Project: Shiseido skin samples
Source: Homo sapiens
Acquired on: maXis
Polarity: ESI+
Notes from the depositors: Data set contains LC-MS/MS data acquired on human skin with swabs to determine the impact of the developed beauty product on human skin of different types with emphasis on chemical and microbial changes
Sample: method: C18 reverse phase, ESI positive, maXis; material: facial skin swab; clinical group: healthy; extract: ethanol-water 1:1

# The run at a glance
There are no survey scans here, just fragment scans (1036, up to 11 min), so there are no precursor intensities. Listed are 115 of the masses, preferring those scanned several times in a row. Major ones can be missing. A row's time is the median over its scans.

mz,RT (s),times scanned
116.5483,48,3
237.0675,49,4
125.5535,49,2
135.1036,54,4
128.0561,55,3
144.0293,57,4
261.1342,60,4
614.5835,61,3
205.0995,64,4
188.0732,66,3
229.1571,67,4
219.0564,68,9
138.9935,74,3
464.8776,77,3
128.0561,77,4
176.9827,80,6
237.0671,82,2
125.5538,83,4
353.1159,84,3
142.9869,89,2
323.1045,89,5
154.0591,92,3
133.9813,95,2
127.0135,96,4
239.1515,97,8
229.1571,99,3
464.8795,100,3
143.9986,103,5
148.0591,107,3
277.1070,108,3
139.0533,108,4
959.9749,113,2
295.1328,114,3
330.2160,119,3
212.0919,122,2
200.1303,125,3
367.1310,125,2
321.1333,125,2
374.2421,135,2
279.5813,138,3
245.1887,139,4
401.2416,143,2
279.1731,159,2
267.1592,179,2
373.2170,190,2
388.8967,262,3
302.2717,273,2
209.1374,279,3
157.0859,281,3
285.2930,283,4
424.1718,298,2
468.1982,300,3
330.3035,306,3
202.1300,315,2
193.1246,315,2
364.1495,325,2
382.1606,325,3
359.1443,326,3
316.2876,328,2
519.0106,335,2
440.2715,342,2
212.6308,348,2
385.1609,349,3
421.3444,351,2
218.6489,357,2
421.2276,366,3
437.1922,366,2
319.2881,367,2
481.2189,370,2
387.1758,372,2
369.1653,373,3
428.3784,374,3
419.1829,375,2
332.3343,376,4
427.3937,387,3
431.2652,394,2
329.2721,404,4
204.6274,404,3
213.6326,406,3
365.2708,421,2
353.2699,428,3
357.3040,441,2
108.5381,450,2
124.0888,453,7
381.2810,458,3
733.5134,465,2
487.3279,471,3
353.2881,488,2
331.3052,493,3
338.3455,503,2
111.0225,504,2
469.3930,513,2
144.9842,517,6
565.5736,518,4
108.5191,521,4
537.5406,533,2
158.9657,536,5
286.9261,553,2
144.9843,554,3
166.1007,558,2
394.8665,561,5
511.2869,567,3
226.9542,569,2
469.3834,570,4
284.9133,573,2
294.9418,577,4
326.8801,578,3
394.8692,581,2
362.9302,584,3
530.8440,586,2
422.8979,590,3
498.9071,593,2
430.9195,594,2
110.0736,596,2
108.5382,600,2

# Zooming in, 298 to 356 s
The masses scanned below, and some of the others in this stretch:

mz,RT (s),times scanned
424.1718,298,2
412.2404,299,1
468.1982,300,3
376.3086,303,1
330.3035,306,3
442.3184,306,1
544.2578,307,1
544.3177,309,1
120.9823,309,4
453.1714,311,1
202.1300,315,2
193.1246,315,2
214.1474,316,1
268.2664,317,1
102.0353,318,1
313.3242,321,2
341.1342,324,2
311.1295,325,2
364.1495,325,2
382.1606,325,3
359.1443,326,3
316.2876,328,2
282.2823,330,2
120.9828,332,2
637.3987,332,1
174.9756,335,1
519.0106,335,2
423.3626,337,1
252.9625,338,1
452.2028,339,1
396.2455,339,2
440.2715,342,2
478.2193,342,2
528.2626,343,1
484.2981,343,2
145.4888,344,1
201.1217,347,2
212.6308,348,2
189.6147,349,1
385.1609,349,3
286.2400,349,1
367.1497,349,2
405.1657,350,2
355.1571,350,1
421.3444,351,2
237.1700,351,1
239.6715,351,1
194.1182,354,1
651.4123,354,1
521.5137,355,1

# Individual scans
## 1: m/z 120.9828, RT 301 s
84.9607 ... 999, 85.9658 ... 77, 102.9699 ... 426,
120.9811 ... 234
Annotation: Likely inorganic or metal-containing ion. A better scan would help confirm this. Estimated probability 0.72.

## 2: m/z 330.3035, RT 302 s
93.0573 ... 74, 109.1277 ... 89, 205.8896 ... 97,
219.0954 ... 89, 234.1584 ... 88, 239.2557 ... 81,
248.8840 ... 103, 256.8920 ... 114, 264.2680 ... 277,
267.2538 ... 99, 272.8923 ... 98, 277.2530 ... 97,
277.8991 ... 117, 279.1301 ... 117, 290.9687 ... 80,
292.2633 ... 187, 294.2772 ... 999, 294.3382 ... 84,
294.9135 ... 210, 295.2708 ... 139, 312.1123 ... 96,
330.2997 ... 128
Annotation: The ion is C19H40NO3+. A better scan would help confirm this. Estimated probability 0.95.
Fragment ions:
  264.2680 C18H34N+
  277.2530 C19H33O+ (2 H2O + NH3 lost)
  294.2772 C19H36NO+ (2 H2O lost)
  330.2997 precursor

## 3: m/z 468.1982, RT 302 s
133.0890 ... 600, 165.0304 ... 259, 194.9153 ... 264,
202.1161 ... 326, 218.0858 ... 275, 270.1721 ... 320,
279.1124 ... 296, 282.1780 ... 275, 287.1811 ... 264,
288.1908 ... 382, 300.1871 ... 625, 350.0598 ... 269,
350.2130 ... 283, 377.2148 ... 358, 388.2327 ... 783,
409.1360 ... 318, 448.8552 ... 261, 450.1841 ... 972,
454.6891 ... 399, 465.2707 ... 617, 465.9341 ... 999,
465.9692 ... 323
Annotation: Neutral losses: H2O to 450.1841, HPO3 to 388.2327.

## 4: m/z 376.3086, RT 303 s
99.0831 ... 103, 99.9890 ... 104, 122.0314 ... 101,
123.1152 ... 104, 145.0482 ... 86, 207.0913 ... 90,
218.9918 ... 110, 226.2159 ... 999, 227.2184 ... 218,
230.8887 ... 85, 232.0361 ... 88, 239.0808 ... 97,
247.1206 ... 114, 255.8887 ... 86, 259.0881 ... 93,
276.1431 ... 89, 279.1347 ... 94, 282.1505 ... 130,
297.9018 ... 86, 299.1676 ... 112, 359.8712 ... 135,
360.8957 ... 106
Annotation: Ion formula probably C20H42NO5+. A better scan would help confirm this.

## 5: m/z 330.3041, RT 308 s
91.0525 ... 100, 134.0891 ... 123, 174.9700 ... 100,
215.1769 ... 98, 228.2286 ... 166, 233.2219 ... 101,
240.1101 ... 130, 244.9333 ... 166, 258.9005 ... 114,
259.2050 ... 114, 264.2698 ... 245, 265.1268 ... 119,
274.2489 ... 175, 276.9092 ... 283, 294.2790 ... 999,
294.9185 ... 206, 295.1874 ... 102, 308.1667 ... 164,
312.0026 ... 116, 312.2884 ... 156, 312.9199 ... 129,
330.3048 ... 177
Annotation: Ion formula probably C19H40NO3+. A better scan would help confirm this. Much of the strong signal is not assigned to this ion.

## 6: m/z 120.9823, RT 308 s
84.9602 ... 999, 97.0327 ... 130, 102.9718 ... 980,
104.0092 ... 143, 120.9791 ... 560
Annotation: Likely inorganic or metal-containing ion. A better scan would help confirm this. Estimated probability 0.74.

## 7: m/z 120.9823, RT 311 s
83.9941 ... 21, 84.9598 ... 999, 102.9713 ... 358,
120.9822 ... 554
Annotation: Likely inorganic or metal-containing ion. A better scan would help confirm this. Estimated probability 0.74.

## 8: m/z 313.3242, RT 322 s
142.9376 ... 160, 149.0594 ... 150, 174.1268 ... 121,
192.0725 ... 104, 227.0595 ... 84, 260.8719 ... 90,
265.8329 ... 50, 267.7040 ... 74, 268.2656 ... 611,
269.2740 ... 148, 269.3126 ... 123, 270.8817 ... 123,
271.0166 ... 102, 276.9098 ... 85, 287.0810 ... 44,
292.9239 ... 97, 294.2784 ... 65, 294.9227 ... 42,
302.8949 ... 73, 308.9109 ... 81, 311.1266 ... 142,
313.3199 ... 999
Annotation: Ion formula probably C19H41N2O+. A better scan would help confirm this.

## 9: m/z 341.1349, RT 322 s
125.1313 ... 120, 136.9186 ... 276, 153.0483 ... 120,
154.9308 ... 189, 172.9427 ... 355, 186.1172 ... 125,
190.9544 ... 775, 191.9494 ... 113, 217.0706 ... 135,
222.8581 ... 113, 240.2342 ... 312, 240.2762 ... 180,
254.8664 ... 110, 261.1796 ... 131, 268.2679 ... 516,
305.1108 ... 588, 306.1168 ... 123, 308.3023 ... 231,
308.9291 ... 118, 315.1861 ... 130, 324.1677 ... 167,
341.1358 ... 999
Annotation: Neutral losses: SO3 to 261.1796. Fragments with one fitting formula: 125.1313 C9H17+.

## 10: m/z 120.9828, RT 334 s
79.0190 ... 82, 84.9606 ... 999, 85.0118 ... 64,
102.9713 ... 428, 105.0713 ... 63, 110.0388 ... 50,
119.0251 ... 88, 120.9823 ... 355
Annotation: Neutral losses: H2O to 102.9713, 2 H2O to 84.9606.

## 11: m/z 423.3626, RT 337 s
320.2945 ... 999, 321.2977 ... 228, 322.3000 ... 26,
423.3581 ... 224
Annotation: Tentatively CCCCCC=CCC=CCCCCCCCC(=O)NCCC[N+](C)(C)CC(=O)[O-] or a related isomer (C25H46N2O3, [M+H]+). Estimated probability 0.55.
Fragment ions:
  320.2945 C21H38NO+
  423.3581 precursor

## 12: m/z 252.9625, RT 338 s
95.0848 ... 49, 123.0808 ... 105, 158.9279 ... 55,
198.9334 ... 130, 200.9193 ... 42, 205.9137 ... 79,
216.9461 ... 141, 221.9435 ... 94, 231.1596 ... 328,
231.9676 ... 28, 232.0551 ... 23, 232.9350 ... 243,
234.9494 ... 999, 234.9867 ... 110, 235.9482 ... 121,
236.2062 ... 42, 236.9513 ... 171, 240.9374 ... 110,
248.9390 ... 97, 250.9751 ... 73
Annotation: Likely inorganic or metal-containing ion. A better scan would help confirm this. Estimated probability 0.77.

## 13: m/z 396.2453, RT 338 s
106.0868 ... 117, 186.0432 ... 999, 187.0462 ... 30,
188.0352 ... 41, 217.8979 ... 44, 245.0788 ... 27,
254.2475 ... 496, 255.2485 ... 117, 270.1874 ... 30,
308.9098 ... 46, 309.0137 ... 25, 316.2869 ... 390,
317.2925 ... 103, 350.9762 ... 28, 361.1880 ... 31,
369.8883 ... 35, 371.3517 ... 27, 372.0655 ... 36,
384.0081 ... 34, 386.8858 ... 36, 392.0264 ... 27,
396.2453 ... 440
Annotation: Neutral losses: SO3 to 316.2869. Fragments with one fitting formula: 106.0868 C4H12NO2+.

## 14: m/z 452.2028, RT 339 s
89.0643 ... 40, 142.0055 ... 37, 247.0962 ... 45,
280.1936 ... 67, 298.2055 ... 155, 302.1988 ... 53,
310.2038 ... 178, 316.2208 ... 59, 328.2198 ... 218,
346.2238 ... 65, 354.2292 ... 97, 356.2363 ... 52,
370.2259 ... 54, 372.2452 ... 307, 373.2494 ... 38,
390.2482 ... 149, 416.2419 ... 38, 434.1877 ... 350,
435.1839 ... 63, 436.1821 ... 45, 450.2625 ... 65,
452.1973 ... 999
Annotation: Neutral losses: SO3 to 372.2452, H3PO4 to 354.2292.

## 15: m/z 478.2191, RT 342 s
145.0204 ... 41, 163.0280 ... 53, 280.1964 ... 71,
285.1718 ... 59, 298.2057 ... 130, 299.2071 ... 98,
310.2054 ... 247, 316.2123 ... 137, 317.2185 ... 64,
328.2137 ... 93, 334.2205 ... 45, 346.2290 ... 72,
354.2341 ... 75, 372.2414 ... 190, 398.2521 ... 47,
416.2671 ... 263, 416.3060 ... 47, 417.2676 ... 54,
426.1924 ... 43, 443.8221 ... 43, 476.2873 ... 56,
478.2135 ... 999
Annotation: Neutral losses: HPO3 to 398.2521.

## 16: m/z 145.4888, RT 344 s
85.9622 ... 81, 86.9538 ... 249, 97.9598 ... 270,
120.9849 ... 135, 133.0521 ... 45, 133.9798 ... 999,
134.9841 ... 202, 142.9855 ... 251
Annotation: Likely inorganic or metal-containing ion. A better scan would help confirm this. Estimated probability 0.74.

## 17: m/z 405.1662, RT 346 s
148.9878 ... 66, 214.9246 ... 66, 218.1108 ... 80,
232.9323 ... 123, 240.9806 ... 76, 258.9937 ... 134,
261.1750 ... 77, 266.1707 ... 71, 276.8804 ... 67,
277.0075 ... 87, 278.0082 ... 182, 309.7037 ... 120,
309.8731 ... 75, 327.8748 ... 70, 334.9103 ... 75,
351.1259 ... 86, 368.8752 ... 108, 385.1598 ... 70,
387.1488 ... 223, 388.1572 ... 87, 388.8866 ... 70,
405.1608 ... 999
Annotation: Neutral losses: HF to 385.1598.

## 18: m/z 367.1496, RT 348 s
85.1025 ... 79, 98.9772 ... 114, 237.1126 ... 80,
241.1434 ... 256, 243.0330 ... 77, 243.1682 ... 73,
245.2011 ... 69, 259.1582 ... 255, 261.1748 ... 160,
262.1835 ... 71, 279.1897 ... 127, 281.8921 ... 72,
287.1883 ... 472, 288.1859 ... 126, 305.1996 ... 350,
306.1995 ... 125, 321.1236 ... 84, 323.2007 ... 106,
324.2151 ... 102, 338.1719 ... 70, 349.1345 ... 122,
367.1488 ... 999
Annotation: Fragments with one fitting formula: 85.1025 C6H13+.

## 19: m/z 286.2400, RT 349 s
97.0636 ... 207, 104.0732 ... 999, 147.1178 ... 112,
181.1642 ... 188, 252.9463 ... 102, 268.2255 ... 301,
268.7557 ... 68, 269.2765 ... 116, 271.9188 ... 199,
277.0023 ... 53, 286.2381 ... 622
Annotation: Ion formula probably C16H32NO3+. A better scan would help confirm this. Much of the strong signal is not assigned to this ion.

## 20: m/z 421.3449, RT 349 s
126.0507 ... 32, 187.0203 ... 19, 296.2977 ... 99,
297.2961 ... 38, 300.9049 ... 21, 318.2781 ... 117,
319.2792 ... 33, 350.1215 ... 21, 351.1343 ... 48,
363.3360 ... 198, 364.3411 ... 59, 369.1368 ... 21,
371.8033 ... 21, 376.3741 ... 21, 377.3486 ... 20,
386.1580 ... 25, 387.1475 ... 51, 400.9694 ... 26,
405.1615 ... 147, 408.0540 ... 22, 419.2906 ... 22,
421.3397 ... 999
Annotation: The ion is C23H46N2NaO3+. Another ion of the same compound would help confirm this.

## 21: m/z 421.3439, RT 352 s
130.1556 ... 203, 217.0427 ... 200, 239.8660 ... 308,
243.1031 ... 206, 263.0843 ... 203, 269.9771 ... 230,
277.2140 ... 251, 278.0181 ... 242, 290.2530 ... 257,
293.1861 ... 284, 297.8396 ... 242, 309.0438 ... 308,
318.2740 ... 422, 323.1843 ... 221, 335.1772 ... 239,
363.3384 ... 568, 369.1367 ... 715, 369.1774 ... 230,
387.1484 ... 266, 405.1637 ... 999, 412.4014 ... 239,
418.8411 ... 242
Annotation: The ion is C23H46N2NaO3+. Another ion of the same compound would help confirm this. Much of the strong signal is not assigned to this ion.

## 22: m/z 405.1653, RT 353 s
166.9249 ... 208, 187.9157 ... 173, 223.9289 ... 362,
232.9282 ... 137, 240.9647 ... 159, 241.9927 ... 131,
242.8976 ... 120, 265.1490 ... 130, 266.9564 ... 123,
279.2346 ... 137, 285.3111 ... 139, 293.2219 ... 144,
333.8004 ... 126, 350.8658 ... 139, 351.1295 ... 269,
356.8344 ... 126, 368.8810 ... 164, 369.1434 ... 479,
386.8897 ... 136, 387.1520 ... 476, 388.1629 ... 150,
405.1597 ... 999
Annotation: Neutral losses: H2O to 387.1520, 2 H2O to 369.1434.

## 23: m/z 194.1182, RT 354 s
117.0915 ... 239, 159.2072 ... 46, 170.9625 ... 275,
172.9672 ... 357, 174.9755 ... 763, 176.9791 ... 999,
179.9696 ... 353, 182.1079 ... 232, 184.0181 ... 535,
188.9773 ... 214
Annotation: Ion formula probably C11H16NO2+. Much of the strong signal is not assigned to this ion.

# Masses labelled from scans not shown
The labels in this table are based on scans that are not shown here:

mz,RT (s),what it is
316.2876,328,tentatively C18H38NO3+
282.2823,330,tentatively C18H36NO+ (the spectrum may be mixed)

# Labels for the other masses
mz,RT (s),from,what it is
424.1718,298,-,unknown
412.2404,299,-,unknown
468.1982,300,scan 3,unknown
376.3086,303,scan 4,tentatively C20H42NO5+
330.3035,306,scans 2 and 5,probably C19H40NO3+
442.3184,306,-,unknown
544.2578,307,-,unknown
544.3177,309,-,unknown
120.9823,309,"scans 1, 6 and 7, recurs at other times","probably an inorganic or metal-containing ion (perhaps background, or a peak's tail)"
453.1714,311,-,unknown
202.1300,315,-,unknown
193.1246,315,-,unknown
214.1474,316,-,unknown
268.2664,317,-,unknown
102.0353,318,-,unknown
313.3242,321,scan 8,tentatively C19H41N2O+
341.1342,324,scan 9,unknown
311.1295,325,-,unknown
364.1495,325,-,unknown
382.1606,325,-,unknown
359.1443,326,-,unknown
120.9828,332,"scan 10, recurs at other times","unknown (perhaps background, or a peak's tail)"
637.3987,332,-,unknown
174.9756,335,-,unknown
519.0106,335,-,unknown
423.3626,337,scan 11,"tentatively CCCCCC=CCC=CCCCCCCCC(=O)NCCC[N+](C)(C)CC(=O)[O-] or an isomer, C25H46N2O3 [M+H]+"
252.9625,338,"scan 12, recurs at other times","probably an inorganic or metal-containing ion (perhaps background, or a peak's tail)"
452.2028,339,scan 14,unknown
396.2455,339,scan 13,unknown
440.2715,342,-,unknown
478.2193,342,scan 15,unknown
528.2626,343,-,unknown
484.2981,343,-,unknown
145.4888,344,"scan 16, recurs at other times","probably an inorganic or metal-containing ion (perhaps background, or a peak's tail)"
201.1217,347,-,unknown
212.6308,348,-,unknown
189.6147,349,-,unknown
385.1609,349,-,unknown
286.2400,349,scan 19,tentatively C16H32NO3+ (the spectrum may be mixed)
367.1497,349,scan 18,unknown
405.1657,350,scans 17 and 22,unknown
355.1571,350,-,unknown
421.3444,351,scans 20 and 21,probably C23H46N2NaO3+
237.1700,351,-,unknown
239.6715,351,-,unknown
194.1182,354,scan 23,tentatively C11H16NO2+ (the spectrum may be mixed)
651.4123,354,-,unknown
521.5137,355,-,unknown